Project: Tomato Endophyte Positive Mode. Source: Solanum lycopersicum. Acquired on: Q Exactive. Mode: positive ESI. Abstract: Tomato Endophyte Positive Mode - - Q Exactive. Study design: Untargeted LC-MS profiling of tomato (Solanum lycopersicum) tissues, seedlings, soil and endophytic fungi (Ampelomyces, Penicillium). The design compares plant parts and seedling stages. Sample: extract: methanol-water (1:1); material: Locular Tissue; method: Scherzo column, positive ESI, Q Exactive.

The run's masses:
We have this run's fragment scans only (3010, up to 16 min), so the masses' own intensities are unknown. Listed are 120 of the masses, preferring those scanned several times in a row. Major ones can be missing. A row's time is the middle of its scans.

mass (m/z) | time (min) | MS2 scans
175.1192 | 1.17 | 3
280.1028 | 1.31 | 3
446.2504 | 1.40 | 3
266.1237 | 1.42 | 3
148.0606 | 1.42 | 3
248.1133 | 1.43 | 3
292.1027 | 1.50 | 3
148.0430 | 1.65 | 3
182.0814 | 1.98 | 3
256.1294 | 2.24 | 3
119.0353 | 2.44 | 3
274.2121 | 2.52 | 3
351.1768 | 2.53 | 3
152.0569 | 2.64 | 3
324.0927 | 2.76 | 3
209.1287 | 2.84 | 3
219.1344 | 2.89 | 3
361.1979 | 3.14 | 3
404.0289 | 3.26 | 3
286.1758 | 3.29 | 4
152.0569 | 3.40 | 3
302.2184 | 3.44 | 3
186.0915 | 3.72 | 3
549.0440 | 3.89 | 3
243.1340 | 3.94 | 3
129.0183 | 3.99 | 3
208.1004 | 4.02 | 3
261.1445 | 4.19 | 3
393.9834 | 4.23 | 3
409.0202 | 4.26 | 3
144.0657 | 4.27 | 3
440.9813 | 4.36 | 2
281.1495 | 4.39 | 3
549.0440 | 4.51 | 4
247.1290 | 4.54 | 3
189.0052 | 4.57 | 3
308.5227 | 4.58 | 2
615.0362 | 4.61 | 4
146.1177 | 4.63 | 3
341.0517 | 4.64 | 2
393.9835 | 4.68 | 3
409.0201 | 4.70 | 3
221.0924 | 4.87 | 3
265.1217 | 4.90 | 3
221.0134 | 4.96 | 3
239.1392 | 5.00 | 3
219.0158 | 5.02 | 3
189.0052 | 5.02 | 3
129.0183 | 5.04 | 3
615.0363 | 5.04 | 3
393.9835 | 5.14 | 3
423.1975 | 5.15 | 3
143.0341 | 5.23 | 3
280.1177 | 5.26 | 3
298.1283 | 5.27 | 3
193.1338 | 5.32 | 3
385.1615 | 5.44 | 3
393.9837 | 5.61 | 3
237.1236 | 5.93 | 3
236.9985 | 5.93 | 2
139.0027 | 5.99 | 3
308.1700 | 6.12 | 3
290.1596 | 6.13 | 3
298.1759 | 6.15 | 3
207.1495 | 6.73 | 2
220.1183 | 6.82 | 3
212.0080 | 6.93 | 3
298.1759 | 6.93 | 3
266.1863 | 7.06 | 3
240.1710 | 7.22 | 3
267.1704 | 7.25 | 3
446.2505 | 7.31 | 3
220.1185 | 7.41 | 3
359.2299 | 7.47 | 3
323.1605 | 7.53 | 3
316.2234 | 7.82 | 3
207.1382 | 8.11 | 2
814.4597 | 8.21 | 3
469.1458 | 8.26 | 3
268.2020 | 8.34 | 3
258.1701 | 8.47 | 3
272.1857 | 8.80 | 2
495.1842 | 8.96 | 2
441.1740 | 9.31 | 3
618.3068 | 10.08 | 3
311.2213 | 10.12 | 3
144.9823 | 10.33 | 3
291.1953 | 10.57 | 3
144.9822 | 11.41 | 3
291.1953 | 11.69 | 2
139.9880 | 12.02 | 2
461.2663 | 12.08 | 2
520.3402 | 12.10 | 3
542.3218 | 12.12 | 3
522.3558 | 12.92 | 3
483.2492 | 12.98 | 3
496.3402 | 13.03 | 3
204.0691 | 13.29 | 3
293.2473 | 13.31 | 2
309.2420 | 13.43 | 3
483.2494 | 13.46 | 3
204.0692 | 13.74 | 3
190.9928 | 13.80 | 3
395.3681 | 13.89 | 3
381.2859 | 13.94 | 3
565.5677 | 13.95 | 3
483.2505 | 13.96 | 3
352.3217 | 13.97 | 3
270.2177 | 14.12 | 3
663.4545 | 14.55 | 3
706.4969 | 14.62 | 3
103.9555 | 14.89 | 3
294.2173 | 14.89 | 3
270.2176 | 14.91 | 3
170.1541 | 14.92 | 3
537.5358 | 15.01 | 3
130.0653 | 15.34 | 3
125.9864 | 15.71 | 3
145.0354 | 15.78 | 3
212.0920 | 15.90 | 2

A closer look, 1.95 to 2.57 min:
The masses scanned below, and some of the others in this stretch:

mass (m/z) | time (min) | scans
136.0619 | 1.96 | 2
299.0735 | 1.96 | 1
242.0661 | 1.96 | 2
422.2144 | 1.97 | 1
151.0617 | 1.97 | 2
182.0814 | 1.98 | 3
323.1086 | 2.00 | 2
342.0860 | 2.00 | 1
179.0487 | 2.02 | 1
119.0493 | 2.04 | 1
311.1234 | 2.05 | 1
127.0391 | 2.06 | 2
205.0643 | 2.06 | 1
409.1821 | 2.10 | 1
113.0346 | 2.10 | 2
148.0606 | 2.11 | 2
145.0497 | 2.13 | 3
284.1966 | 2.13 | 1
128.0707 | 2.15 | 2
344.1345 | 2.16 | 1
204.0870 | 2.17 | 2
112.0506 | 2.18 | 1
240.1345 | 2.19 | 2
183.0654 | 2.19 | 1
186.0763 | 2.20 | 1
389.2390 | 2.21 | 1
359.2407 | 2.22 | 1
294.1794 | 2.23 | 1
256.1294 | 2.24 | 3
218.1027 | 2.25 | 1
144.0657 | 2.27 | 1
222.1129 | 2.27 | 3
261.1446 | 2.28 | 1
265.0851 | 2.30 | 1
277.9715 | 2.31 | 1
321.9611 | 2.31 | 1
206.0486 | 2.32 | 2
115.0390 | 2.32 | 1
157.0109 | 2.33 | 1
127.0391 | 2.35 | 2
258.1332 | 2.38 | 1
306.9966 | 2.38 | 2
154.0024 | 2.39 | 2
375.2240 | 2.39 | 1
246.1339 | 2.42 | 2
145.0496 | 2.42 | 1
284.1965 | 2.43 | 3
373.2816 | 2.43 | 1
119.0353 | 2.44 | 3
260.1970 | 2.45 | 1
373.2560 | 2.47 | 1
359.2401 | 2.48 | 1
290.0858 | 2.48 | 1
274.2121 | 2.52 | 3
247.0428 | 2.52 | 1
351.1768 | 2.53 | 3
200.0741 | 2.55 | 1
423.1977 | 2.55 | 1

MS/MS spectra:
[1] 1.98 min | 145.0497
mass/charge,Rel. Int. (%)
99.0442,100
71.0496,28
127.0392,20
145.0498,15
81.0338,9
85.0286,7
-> The ion is C6H9O4+. Estimated probability 1.00.
Peaks: 145.0498: precursor; 127.0392: C6H7O3+ (loss of H2O); 99.0442: C5H7O2+ (loss of CH2O2); 85.0286: C4H5O2+ (loss of C2H4O2); 81.0338: C5H5O+ (loss of CH2O2 + H2O); 71.0496: C4H7O+ (loss of C2H2O3)

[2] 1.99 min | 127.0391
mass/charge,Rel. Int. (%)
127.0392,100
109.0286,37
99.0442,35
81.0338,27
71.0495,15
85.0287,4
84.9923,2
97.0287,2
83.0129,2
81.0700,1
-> The ion is C6H7O3+. Estimated probability 1.00.
Peaks: 127.0392: precursor; 109.0286: C6H5O2+ (loss of H2O); 99.0442: C5H7O2+ (loss of CO); 97.0287: C5H5O2+ (loss of CH2O); 85.0287: C4H5O2+ (loss of C2H2O); 84.9923: C3HO3+ (loss of C3H6); 83.0129: C4H3O2+ (loss of C2H4O); 81.0338: C5H5O+ (loss of CH2O2); 71.0495: C4H7O+ (loss of C2O2)

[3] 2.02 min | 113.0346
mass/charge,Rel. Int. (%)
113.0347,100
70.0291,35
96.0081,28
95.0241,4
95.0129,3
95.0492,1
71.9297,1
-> [M+H]+ of C4H4N2O2, probably Uracil, O=c1cc[nH]c(=O)[nH]1. Estimated probability 0.79.
Peaks: 113.0347: precursor; 96.0081: C4H2NO2+ (loss of NH3); 95.0241: C4H3N2O+ (loss of H2O); 70.0291: C3H4NO+ (loss of HNCO)
Chance of each structure for C4H4N2O2 [M+H]+: 0.79 Uracil, O=c1cc[nH]c(=O)[nH]1; 0.21 not listed

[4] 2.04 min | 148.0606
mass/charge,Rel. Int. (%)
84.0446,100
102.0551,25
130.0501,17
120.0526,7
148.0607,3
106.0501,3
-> glutamic acid, NC(CCC(=O)O)C(=O)O; C5H9NO4, [M+H]+. No standard was run. Estimated probability 0.92. Class: Carboxylic acids and derivatives.
Peaks: 148.0607: precursor; 130.0501: C5H8NO3+ (loss of H2O); 102.0551: C4H8NO2+ (loss of CH2O2); 84.0446: C4H6NO+ (loss of CH2O2 + H2O)
Chance of each structure for C5H9NO4 [M+H]+: 0.92 glutamic acid, NC(CCC(=O)O)C(=O)O; 0.08 not listed

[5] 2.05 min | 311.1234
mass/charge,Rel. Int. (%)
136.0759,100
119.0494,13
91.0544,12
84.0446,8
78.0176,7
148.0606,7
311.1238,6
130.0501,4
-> Likely tyrosylglutamic acid, NC(Cc1ccc(O)cc1)C(=O)NC(CCC(=O)O)C(=O)O or a close isomer (C14H18N2O6, [M+H]+). Estimated probability 0.76. Class: Carboxylic acids and derivatives.
Peaks: 311.1238: precursor; 148.0606: C5H10NO4+ (loss of C9H9NO2); 136.0759: C8H10NO+ (loss of C6H9NO5); 119.0494: C8H7O+ (loss of C6H12N2O5); 91.0544: C7H7+; 84.0446: C4H6NO+

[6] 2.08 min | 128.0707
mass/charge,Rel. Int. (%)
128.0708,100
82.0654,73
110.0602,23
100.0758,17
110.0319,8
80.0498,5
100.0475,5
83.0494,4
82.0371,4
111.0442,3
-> The ion is C6H10NO2+. Estimated probability 1.00.
Peaks: 128.0708: precursor; 111.0442: C6H7O2+ (loss of NH3); 110.0602: C6H8NO+ (loss of H2O); 100.0758: C5H10NO+ (loss of CO); 83.0494: C5H7O+ (loss of CH3NO); 82.0654: C5H8N+ (loss of CH2O2); 80.0498: C5H6N+ (loss of CH4O2)

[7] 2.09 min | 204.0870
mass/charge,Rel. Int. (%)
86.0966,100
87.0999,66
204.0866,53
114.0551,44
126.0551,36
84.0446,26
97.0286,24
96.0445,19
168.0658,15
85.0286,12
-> The ion is C8H14NO5+. Estimated probability 1.00.
Peaks: 204.0866: precursor; 168.0658: C8H10NO3+ (loss of 2 H2O); 126.0551: C6H8NO2+ (loss of C2H6O3); 114.0551: C5H8NO2+ (loss of C3H6O3); 97.0286: C5H5O2+ (loss of C3H9NO3); 96.0445: C5H6NO+ (loss of C3H8O4); 86.0966: C5H12N+ (loss of C3H2O5); 85.0286: C4H5O2+ (loss of C4H9NO3); 84.0446: C4H6NO+ (loss of C4H8O4)
Chance of each structure: 0.14 CN(C=O)C1C(O)OC(CO)C(O)C1O as [M+H-H2O]+; 0.04 CC1=NC2C(O1)OC(CO)C(O)C2O as [M+H]+; 0.82 not listed

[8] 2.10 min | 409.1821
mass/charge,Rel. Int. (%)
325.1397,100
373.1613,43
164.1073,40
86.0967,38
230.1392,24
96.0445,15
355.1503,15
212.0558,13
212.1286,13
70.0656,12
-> C16H29N2O10+; most likely C16H28N2O10 as [M+H]+. No structure assigned. Estimated probability 0.87.
Peaks: 373.1613: C16H25N2O8+ (loss of 2 H2O); 355.1503: C16H23N2O7+ (loss of 3 H2O); 325.1397: C15H21N2O6+; 230.1392: C11H20NO4+ (loss of C5H9NO6); 212.1286: C11H18NO3+ (loss of C5H11NO7); 212.0558: C9H10NO5+; 164.1073: C10H14NO+; 96.0445: C5H6NO+; 86.0967: C5H12N+; 70.0656: C4H8N+
Chance of each structure for C16H28N2O10 [M+H]+: 0.35 N-(1-deoxyfructos-1-yl)-isoleucyl-aspartate, CCC(C)C(NCC1(O)OCC(O)C(O)C1O)C(=O)NC(CC(=O)O)C(=O)O; 0.05 N-(1-deoxyfructos-1-yl)-valyl-glutamate, CC(C)C(NCC1(O)OCC(O)C(O)C1O)C(=O)NC(CCC(=O)O)C(=O)O; 0.04 CC(C)CC(NCC(=O)C(O)C(O)C(O)CO)C(=O)NC(CC(=O)O)C(=O)O (in silico); 0.56 not listed

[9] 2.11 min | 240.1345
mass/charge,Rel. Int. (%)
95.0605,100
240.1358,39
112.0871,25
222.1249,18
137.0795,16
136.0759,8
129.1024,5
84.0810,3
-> C11H18N3O3+; most likely C11H17N3O3 as [M+H]+. No structure assigned. Estimated probability 1.00. Class: Fatty Acyls.
Peaks: 240.1358: precursor; 222.1249: C11H16N3O2+ (loss of H2O); 136.0759: C8H10NO+ (loss of C3H8N2O2); 129.1024: C6H13N2O+ (loss of C5H5NO2); 112.0871: C5H10N3+ (loss of C6H8O3); 95.0605: C5H7N2+ (loss of C6H11NO3)

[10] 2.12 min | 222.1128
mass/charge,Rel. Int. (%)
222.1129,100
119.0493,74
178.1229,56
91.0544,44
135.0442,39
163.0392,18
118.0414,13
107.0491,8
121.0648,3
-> The ion is C12H16NO3+. Estimated probability 1.00.
Peaks: 222.1129: precursor; 178.1229: C11H16NO+ (loss of CO2); 163.0392: C9H7O3+ (loss of C3H9N); 135.0442: C8H7O2+ (loss of C4H9NO); 119.0493: C8H7O+ (loss of C4H9NO2); 118.0414: C8H6O+•; 107.0491: C7H7O+ (loss of C5H9NO2); 91.0544: C7H7+ (loss of C5H9NO3)

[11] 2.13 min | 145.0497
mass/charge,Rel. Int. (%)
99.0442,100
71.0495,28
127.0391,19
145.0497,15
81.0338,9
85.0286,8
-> The ion is C6H9O4+. Estimated probability 1.00.
Peaks: 145.0497: precursor; 127.0391: C6H7O3+ (loss of H2O); 99.0442: C5H7O2+ (loss of CH2O2); 85.0286: C4H5O2+ (loss of C2H4O2); 81.0338: C5H5O+ (loss of CH2O2 + H2O); 71.0495: C4H7O+ (loss of C2H2O3)

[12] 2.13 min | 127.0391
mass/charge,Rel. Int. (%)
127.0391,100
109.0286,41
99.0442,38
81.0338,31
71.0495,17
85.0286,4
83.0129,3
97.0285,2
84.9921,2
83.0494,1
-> The ion is C6H7O3+. Estimated probability 1.00.
Peaks: 127.0391: precursor; 109.0286: C6H5O2+ (loss of H2O); 99.0442: C5H7O2+ (loss of CO); 97.0285: C5H5O2+ (loss of CH2O); 85.0286: C4H5O2+ (loss of C2H2O); 84.9921: C3HO3+ (loss of C3H6); 83.0129: C4H3O2+ (loss of C2H4O); 81.0338: C5H5O+ (loss of CH2O2); 71.0495: C4H7O+ (loss of C2O2)

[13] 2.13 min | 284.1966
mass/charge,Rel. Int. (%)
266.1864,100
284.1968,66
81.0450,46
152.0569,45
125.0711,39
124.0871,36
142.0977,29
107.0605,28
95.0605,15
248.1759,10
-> Tentative composition C14H26N3O3+. This scan alone may not settle the call. Estimated probability 0.89.
Peaks: 284.1968: precursor; 266.1864: C14H24N3O2+ (loss of H2O); 248.1759: C14H22N3O+ (loss of 2 H2O); 142.0977: C6H12N3O+ (loss of C8H14O2); 125.0711: C6H9N2O+ (loss of C8H17NO2); 124.0871: C6H10N3+ (loss of C8H16O3); 107.0605: C6H7N2+ (loss of C8H19NO3); 95.0605: C5H7N2+ (loss of C9H19NO3); 81.0450: C4H5N2+

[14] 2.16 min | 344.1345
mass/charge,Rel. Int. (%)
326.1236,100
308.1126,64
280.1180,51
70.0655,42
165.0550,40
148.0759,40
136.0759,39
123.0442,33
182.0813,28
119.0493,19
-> Likely N-Fructosyl tyrosine, O=C(O)C(Cc1ccc(O)cc1)NCC1(O)OC(CO)C(O)C1O or a close isomer (C15H21NO8, [M+H]+). Estimated probability 0.86.
Peaks: 326.1236: C15H20NO7+ (loss of H2O); 308.1126: C15H18NO6+ (loss of 2 H2O); 280.1180: C14H18NO5+ (loss of CH2O2 + H2O); 182.0813: C9H12NO3+ (loss of C6H10O5); 165.0550: C9H9O3+ (loss of C6H13NO5); 148.0759: C9H10NO+ (loss of C6H12O7); 136.0759: C8H10NO+; 123.0442: C7H7O2+; 119.0493: C8H7O+; 70.0655: C4H8N+
Chance of each structure for C15H21NO8 [M+H]+: 0.17 N-Fructosyl tyrosine, O=C(O)C(Cc1ccc(O)cc1)NCC1(O)OC(CO)C(O)C1O; 0.15 N-(1-deoxy-fructopyranos-1-yl)-tyrosine betaine, O=C(O)C(Cc1ccc(O)cc1)NCC1(O)OCC(O)C(O)C1O; 0.03 O=C(O)C(Cc1ccc(O)cc1)NCC(=O)C(O)C(O)C(O)CO; 0.65 not listed

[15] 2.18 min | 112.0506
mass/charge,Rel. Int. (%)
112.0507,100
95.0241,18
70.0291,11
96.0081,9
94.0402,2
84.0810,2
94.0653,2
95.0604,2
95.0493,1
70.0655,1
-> [M+H]+ of C4H5N3O, probably Cytosine, N=c1ccnc(O)[nH]1. Estimated probability 0.72.
Peaks: 112.0507: precursor; 95.0241: C4H3N2O+ (loss of NH3); 94.0402: C4H4N3+ (loss of H2O); 70.0291: C3H4NO+ (loss of CH2N2)
Chance of each structure for C4H5N3O [M+H]+: 0.72 Cytosine, N=c1ccnc(O)[nH]1; 0.04 Isocytosine, Nc1nc(=O)cc[nH]1; 0.24 not listed

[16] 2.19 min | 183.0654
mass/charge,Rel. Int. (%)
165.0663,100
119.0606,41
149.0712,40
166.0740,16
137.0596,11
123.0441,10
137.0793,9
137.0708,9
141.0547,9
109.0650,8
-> C9H11O4+; most likely C9H10O4 as [M+H]+. No structure assigned. Some main peaks are unassigned, so the spectrum may be mixed.

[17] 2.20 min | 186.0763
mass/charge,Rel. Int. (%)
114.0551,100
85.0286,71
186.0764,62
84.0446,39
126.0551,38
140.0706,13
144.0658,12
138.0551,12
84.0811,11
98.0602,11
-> The ion is C8H12NO4+. Estimated probability 1.00.
Peaks: 186.0764: precursor; 144.0658: C6H10NO3+ (loss of C2H2O); 140.0706: C7H10NO2+ (loss of CH2O2); 138.0551: C7H8NO2+ (loss of CH4O2); 126.0551: C6H8NO2+ (loss of C2H4O2); 114.0551: C5H8NO2+ (loss of C3H4O2); 98.0602: C5H8NO+ (loss of C3H4O3); 85.0286: C4H5O2+ (loss of C4H7NO2); 84.0811: C5H10N+ (loss of C3H2O4); 84.0446: C4H6NO+ (loss of C4H6O3)

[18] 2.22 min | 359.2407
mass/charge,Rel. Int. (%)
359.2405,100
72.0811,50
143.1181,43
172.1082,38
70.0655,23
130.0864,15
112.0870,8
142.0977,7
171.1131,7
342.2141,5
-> C15H31N6O4+; most likely C15H30N6O4 as [M+H]+. No structure assigned. Estimated probability 0.98.
Peaks: 359.2405: precursor; 342.2141: C15H28N5O4+ (loss of NH3); 172.1082: C7H14N3O2+ (loss of C8H17N3O2); 171.1131: C8H15N2O2+ (loss of C7H16N4O2); 143.1181: C7H15N2O+; 142.0977: C6H12N3O+; 130.0864: C6H12NO2+; 112.0870: C5H10N3+; 72.0811: C4H10N+; 70.0655: C4H8N+

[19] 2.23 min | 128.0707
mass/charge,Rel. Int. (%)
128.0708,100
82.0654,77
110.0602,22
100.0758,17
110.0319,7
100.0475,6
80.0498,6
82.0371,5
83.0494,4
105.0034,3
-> The ion is C6H10NO2+. Possibly formed in the source. Estimated probability 1.00.
Peaks: 128.0708: precursor; 110.0602: C6H8NO+ (loss of H2O); 100.0758: C5H10NO+ (loss of CO); 83.0494: C5H7O+ (loss of CH3NO); 82.0654: C5H8N+ (loss of CH2O2); 80.0498: C5H6N+ (loss of CH4O2)

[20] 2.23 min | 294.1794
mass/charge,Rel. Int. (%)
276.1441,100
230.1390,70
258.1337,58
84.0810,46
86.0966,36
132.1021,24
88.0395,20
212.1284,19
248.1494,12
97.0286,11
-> Small ions: 132.1021 C6H14NO2+, 97.0286 C5H5O2+, 88.0395 C3H6NO2+, 86.0966 C5H12N+, 84.0810 C5H10N+. Candidate ion formulas, none certain: C13H25N3NaO3+ 0.09. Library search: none.

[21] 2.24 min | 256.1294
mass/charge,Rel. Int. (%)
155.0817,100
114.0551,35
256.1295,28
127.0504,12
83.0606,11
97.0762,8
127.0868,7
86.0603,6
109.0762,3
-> The ion is C11H18N3O4+. Estimated probability 0.96.
Peaks: 256.1295: precursor; 155.0817: C7H11N2O2+ (loss of C4H7NO2); 127.0868: C6H11N2O+ (loss of C5H7NO3); 127.0504: C5H7N2O2+ (loss of C6H11NO2); 114.0551: C5H8NO2+ (loss of C6H10N2O2); 97.0762: C5H9N2+ (loss of C6H9NO4); 86.0603: C4H8NO+ (loss of C7H10N2O3); 83.0606: C4H7N2+ (loss of C7H11NO4)

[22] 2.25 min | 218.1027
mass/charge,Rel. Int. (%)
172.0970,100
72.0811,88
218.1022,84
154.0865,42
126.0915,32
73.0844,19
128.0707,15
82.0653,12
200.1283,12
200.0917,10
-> C9H16NO5+; most likely C9H15NO5 as [M+H]+. No structure assigned. Estimated probability 0.98. Class: Carboxylic acids and derivatives.
Peaks: 218.1022: precursor; 200.0917: C9H14NO4+ (loss of H2O); 172.0970: C8H14NO3+ (loss of CH2O2); 154.0865: C8H12NO2+ (loss of CH2O2 + H2O); 128.0707: C6H10NO2+ (loss of C3H6O3); 126.0915: C7H12NO+ (loss of C2H4O4); 82.0653: C5H8N+ (loss of C4H8O5); 72.0811: C4H10N+ (loss of C5H6O5)
Chance of each structure for C9H15NO5 [M+H]+: 0.12 6-amino-3,3-dimethyl-2-oxoheptanedioic acid, CC(C)(CCC(N)C(=O)O)C(=O)C(=O)O; 0.08 NC(CCCCCC(=O)C(=O)O)C(=O)O (in silico); 0.05 2-amino-8-hydroxy-6,7-dioxononanoic acid, CC(O)C(=O)C(=O)CCCC(N)C(=O)O; 0.75 not listed

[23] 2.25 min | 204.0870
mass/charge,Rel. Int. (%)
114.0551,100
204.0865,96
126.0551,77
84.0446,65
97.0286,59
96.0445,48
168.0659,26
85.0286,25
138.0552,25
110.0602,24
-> The ion is C8H14NO5+. Estimated probability 1.00. Class: Organooxygen compounds.
Peaks: 204.0865: precursor; 168.0659: C8H10NO3+ (loss of 2 H2O); 138.0552: C7H8NO2+; 126.0551: C6H8NO2+ (loss of C2H6O3); 114.0551: C5H8NO2+ (loss of C3H6O3); 110.0602: C6H8NO+ (loss of C2H6O4); 97.0286: C5H5O2+ (loss of C3H9NO3); 96.0445: C5H6NO+ (loss of C3H8O4); 85.0286: C4H5O2+ (loss of C4H9NO3); 84.0446: C4H6NO+ (loss of C4H8O4)
Chance of each structure: 0.20 CC1=NC2C(O1)OC(CO)C(O)C2O as [M+H]+; 0.05 N-acetylglucosamine, CC(=O)NC1C(O)OC(CO)C(O)C1O as [M+H-H2O]+; 0.75 not listed

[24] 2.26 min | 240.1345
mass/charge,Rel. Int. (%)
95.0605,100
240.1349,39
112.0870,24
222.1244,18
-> C11H18N3O3+; most likely C11H17N3O3 as [M+H]+. No structure assigned. Estimated probability 1.00.
Peaks: 240.1349: precursor; 222.1244: C11H16N3O2+ (loss of H2O); 112.0870: C5H10N3+ (loss of C6H8O3); 95.0605: C5H7N2+ (loss of C6H11NO3)

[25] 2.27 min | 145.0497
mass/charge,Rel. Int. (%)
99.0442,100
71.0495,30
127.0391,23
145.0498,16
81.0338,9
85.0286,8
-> The ion is C6H9O4+. Estimated probability 1.00.
Peaks: 145.0498: precursor; 127.0391: C6H7O3+ (loss of H2O); 99.0442: C5H7O2+ (loss of CH2O2); 85.0286: C4H5O2+ (loss of C2H4O2); 81.0338: C5H5O+ (loss of CH2O2 + H2O); 71.0495: C4H7O+ (loss of C2H2O3)

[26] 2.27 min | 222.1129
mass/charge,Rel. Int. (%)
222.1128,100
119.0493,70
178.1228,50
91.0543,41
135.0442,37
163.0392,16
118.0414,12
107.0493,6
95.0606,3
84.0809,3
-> The ion is C12H16NO3+. Estimated probability 1.00.
Peaks: 222.1128: precursor; 178.1228: C11H16NO+ (loss of CO2); 163.0392: C9H7O3+ (loss of C3H9N); 135.0442: C8H7O2+ (loss of C4H9NO); 119.0493: C8H7O+ (loss of C4H9NO2); 118.0414: C8H6O+•; 107.0493: C7H7O+ (loss of C5H9NO2); 91.0543: C7H7+ (loss of C5H9NO3)

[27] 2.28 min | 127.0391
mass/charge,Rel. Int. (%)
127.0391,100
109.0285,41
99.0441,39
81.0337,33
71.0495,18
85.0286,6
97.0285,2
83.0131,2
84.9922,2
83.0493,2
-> The ion is C6H7O3+. Estimated probability 1.00.
Peaks: 127.0391: precursor; 109.0285: C6H5O2+ (loss of H2O); 99.0441: C5H7O2+ (loss of CO); 97.0285: C5H5O2+ (loss of CH2O); 85.0286: C4H5O2+ (loss of C2H2O); 84.9922: C3HO3+ (loss of C3H6); 83.0131: C4H3O2+ (loss of C2H4O); 81.0337: C5H5O+ (loss of CH2O2); 71.0495: C4H7O+ (loss of C2O2)

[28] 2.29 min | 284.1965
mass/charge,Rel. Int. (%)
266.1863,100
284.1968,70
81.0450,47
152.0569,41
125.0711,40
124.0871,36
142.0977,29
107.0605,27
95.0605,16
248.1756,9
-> C14H26N3O3+; most likely C14H25N3O3 as [M+H]+. No structure assigned. Estimated probability 0.98.
Peaks: 284.1968: precursor; 266.1863: C14H24N3O2+ (loss of H2O); 248.1756: C14H22N3O+ (loss of 2 H2O); 142.0977: C6H12N3O+ (loss of C8H14O2); 125.0711: C6H9N2O+ (loss of C8H17NO2); 124.0871: C6H10N3+ (loss of C8H16O3); 107.0605: C6H7N2+ (loss of C8H19NO3); 95.0605: C5H7N2+ (loss of C9H19NO3); 81.0450: C4H5N2+
Chance of each structure for C14H25N3O3 [M+H]+: 0.07 CCCCCC(O)CC(=O)NC(CO)Cc1cnc[nH]1 (in silico); 0.03 CCC(O)CCCCC(=O)NC(CO)Cc1cnc[nH]1 (in silico); 0.03 O=C(CCCCCCCO)NC(CO)Cc1cnc[nH]1 (in silico); 0.87 not listed

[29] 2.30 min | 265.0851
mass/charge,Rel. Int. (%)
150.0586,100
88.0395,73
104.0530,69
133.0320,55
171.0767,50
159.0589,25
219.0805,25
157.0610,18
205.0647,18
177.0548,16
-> Tentatively Asp-Met, CSCCC(NC(=O)C(N)CC(=O)O)C(=O)O or a related isomer (C9H16N2O5S, [M+H]+). Estimated probability 0.64. Class: Carboxylic acids and derivatives.
Peaks: 219.0805: C8H15N2O3S+ (loss of CH2O2); 205.0647: C7H13N2O3S+ (loss of C2H4O2); 171.0767: C7H11N2O3+ (loss of C2H6O2S); 159.0589: C6H11N2OS+ (loss of C3H6O4); 157.0610: C6H9N2O3+ (loss of C3H8O2S); 150.0586: C5H12NO2S+ (loss of C4H5NO3); 133.0320: C5H9O2S+ (loss of C4H8N2O3); 104.0530: C4H10NS+ (loss of C5H7NO5); 88.0395: C3H6NO2+ (loss of C6H11NO3S)

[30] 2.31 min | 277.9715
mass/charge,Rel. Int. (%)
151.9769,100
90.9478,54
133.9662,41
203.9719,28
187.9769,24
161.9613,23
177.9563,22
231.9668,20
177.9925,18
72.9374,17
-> Likely inorganic or metal-containing ion. Estimated probability 0.80.

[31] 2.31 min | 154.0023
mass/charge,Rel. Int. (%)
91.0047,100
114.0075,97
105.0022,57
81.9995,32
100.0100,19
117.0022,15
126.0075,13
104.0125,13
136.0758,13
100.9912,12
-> Losses from the precursor: CO to 126.0075. Formula: undetermined. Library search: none.

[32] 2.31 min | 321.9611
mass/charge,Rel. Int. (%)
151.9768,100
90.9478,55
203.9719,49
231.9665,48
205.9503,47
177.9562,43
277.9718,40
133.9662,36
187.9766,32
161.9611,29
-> Likely inorganic or metal-containing ion. Estimated probability 0.80.

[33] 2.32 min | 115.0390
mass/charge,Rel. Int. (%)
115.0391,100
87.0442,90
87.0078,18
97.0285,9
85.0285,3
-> The ion is C5H7O3+. Estimated probability 1.00.
Peaks: 115.0391: precursor; 97.0285: C5H5O2+ (loss of H2O); 87.0442: C4H7O2+ (loss of CO); 87.0078: C3H3O3+ (loss of C2H4)

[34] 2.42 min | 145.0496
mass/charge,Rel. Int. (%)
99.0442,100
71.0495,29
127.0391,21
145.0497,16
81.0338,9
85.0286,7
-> The ion is C6H9O4+. Estimated probability 1.00.
Peaks: 145.0497: precursor; 127.0391: C6H7O3+ (loss of H2O); 99.0442: C5H7O2+ (loss of CH2O2); 85.0286: C4H5O2+ (loss of C2H4O2); 81.0338: C5H5O+ (loss of CH2O2 + H2O); 71.0495: C4H7O+ (loss of C2H2O3)

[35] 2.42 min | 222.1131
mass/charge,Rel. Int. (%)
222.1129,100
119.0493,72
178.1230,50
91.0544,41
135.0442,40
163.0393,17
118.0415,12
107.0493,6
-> The ion is C12H16NO3+. Estimated probability 1.00.
Peaks: 222.1129: precursor; 178.1230: C11H16NO+ (loss of CO2); 163.0393: C9H7O3+ (loss of C3H9N); 135.0442: C8H7O2+ (loss of C4H9NO); 119.0493: C8H7O+ (loss of C4H9NO2); 118.0415: C8H6O+•; 107.0493: C7H7O+ (loss of C5H9NO2); 91.0544: C7H7+ (loss of C5H9NO3)

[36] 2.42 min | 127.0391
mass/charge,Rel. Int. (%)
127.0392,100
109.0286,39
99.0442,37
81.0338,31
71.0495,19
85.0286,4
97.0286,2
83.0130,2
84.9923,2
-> The ion is C6H7O3+. Estimated probability 1.00.
Peaks: 127.0392: precursor; 109.0286: C6H5O2+ (loss of H2O); 99.0442: C5H7O2+ (loss of CO); 97.0286: C5H5O2+ (loss of CH2O); 85.0286: C4H5O2+ (loss of C2H2O); 84.9923: C3HO3+ (loss of C3H6); 83.0130: C4H3O2+ (loss of C2H4O); 81.0338: C5H5O+ (loss of CH2O2); 71.0495: C4H7O+ (loss of C2O2)

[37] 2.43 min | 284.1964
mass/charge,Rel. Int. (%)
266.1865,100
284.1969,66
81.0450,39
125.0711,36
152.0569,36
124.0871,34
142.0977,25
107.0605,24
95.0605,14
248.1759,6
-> C14H26N3O3+; most likely C14H25N3O3 as [M+H]+. No structure assigned. Estimated probability 0.99.
Peaks: 284.1969: precursor; 266.1865: C14H24N3O2+ (loss of H2O); 248.1759: C14H22N3O+ (loss of 2 H2O); 142.0977: C6H12N3O+ (loss of C8H14O2); 125.0711: C6H9N2O+ (loss of C8H17NO2); 124.0871: C6H10N3+ (loss of C8H16O3); 107.0605: C6H7N2+ (loss of C8H19NO3); 95.0605: C5H7N2+ (loss of C9H19NO3); 81.0450: C4H5N2+
Chance of each structure for C14H25N3O3 [M+H]+: 0.07 CCCCCC(O)CC(=O)NC(CO)Cc1cnc[nH]1 (in silico); 0.03 CCC(O)CCCCC(=O)NC(CO)Cc1cnc[nH]1 (in silico); 0.03 O=C(CCCCCCCO)NC(CO)Cc1cnc[nH]1 (in silico); 0.87 not listed

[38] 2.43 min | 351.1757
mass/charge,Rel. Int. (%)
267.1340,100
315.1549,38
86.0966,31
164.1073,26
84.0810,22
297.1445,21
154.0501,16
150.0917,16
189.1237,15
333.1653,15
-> C14H27N2O8+; most likely C14H26N2O8 as [M+H]+. No structure assigned. Estimated probability 0.98. Class: Carboxylic acids and derivatives.
Peaks: 333.1653: C14H25N2O7+ (loss of H2O); 315.1549: C14H23N2O6+ (loss of 2 H2O); 297.1445: C14H21N2O5+ (loss of 3 H2O); 267.1340: C13H19N2O4+; 189.1237: C8H17N2O3+ (loss of C6H10O5); 164.1073: C10H14NO+; 154.0501: C7H8NO3+; 150.0917: C9H12NO+; 86.0966: C5H12N+; 84.0810: C5H10N+
Chance of each structure for C14H26N2O8 [M+H]+: 0.10 CC(C)CC(NCC(=O)C(O)C(O)C(O)CO)C(=O)NCC(=O)O (in silico); 0.03 CC(C)CC(NC(C=O)C(O)C(O)C(O)CO)C(=O)NCC(=O)O (in silico); 0.87 not listed

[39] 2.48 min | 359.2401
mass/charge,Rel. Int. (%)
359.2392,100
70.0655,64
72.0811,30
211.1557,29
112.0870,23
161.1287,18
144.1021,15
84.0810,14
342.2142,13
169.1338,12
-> C15H31N6O4+; most likely C15H30N6O4 as [M+H]+. No structure assigned. Estimated probability 0.99.
Peaks: 359.2392: precursor; 342.2142: C15H28N5O4+ (loss of NH3); 211.1557: C10H19N4O+ (loss of C5H12N2O3); 169.1338: C9H17N2O+ (loss of C6H14N4O3); 161.1287: C7H17N2O2+ (loss of C8H14N4O2); 144.1021: C7H14NO2+; 112.0870: C5H10N3+; 84.0810: C5H10N+; 72.0811: C4H10N+; 70.0655: C4H8N+

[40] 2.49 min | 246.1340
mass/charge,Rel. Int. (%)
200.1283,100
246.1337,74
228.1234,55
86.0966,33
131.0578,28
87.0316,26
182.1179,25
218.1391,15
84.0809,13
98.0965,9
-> The ion is C11H20NO5+. Estimated probability 1.00. Class: Carboxylic acids and derivatives.
Peaks: 246.1337: precursor; 228.1234: C11H18NO4+ (loss of H2O); 218.1391: C10H20NO4+ (loss of CO); 200.1283: C10H18NO3+ (loss of CH2O2); 182.1179: C10H16NO2+ (loss of CH2O2 + H2O); 98.0965: C6H12N+ (loss of C5H8O5); 86.0966: C5H12N+ (loss of C6H8O5); 84.0809: C5H10N+ (loss of C6H10O5)

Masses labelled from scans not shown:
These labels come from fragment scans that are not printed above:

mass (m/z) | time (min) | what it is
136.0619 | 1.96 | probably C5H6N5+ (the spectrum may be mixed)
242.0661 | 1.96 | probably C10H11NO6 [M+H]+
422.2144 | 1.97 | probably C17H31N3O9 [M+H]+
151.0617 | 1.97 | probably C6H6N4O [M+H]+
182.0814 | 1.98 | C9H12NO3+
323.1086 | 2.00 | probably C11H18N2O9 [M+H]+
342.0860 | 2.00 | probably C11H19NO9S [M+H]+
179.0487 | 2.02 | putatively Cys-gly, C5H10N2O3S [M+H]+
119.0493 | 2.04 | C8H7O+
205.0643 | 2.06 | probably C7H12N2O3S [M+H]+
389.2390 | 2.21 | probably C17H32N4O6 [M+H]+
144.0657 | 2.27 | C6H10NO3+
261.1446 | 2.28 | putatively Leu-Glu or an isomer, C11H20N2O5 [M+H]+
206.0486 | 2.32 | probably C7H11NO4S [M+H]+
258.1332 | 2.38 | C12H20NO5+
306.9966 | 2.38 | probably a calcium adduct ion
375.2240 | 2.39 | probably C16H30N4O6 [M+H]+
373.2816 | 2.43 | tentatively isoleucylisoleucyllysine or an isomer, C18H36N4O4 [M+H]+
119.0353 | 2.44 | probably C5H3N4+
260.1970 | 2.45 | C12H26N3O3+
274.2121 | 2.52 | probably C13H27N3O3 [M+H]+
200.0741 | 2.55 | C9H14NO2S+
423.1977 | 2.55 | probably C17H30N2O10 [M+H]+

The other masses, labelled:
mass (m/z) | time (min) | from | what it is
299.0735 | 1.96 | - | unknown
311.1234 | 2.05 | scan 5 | likely tyrosylglutamic acid or an isomer, C14H18N2O6 [M+H]+
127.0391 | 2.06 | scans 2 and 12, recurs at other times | C6H7O3+ (perhaps background, or a peak's tail)
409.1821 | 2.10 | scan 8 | probably C16H28N2O10 [M+H]+
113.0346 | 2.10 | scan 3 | likely Uracil, C4H4N2O2 [M+H]+
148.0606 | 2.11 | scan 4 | glutamic acid, C5H9NO4 [M+H]+
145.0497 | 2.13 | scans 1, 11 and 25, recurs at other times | C6H9O4+ (perhaps background, or a peak's tail)
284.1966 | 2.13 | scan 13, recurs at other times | tentatively C14H26N3O3+ (perhaps background, or a peak's tail)
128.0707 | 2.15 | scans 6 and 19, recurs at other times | C6H10NO2+ (perhaps background, or a peak's tail)
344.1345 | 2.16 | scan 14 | likely N-Fructosyl tyrosine or an isomer, C15H21NO8 [M+H]+
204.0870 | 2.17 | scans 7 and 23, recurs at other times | C8H14NO5+ (perhaps background, or a peak's tail)
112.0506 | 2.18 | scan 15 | likely Cytosine, C4H5N3O [M+H]+
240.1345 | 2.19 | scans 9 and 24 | probably C11H17N3O3 [M+H]+
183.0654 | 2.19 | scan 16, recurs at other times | probably C9H10O4 [M+H]+ (the spectrum may be mixed) (perhaps background, or a peak's tail)
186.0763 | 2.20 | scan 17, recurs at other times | C8H12NO4+ (perhaps background, or a peak's tail)
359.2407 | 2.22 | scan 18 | probably C15H30N6O4 [M+H]+
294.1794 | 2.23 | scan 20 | unknown
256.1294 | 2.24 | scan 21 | C11H18N3O4+
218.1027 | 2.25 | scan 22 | probably C9H15NO5 [M+H]+
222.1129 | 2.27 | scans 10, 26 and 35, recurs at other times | C12H16NO3+ (perhaps background, or a peak's tail)
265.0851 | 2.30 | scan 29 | tentatively Asp-Met or an isomer, C9H16N2O5S [M+H]+
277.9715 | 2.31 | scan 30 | probably an inorganic or metal-containing ion
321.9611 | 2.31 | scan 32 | probably an inorganic or metal-containing ion
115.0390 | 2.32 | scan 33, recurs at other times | C5H7O3+ (perhaps background, or a peak's tail)
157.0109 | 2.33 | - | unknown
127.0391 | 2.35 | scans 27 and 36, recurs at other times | C6H7O3+ (perhaps background, or a peak's tail)
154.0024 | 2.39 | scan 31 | unknown
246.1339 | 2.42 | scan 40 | C11H20NO5+
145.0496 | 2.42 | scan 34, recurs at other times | C6H9O4+ (perhaps background, or a peak's tail)
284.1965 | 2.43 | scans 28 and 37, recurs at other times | probably C14H25N3O3 [M+H]+ (perhaps background, or a peak's tail)
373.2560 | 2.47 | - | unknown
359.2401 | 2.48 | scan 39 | probably C15H30N6O4 [M+H]+
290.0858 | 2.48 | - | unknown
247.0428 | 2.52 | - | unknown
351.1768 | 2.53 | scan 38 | probably C14H26N2O8 [M+H]+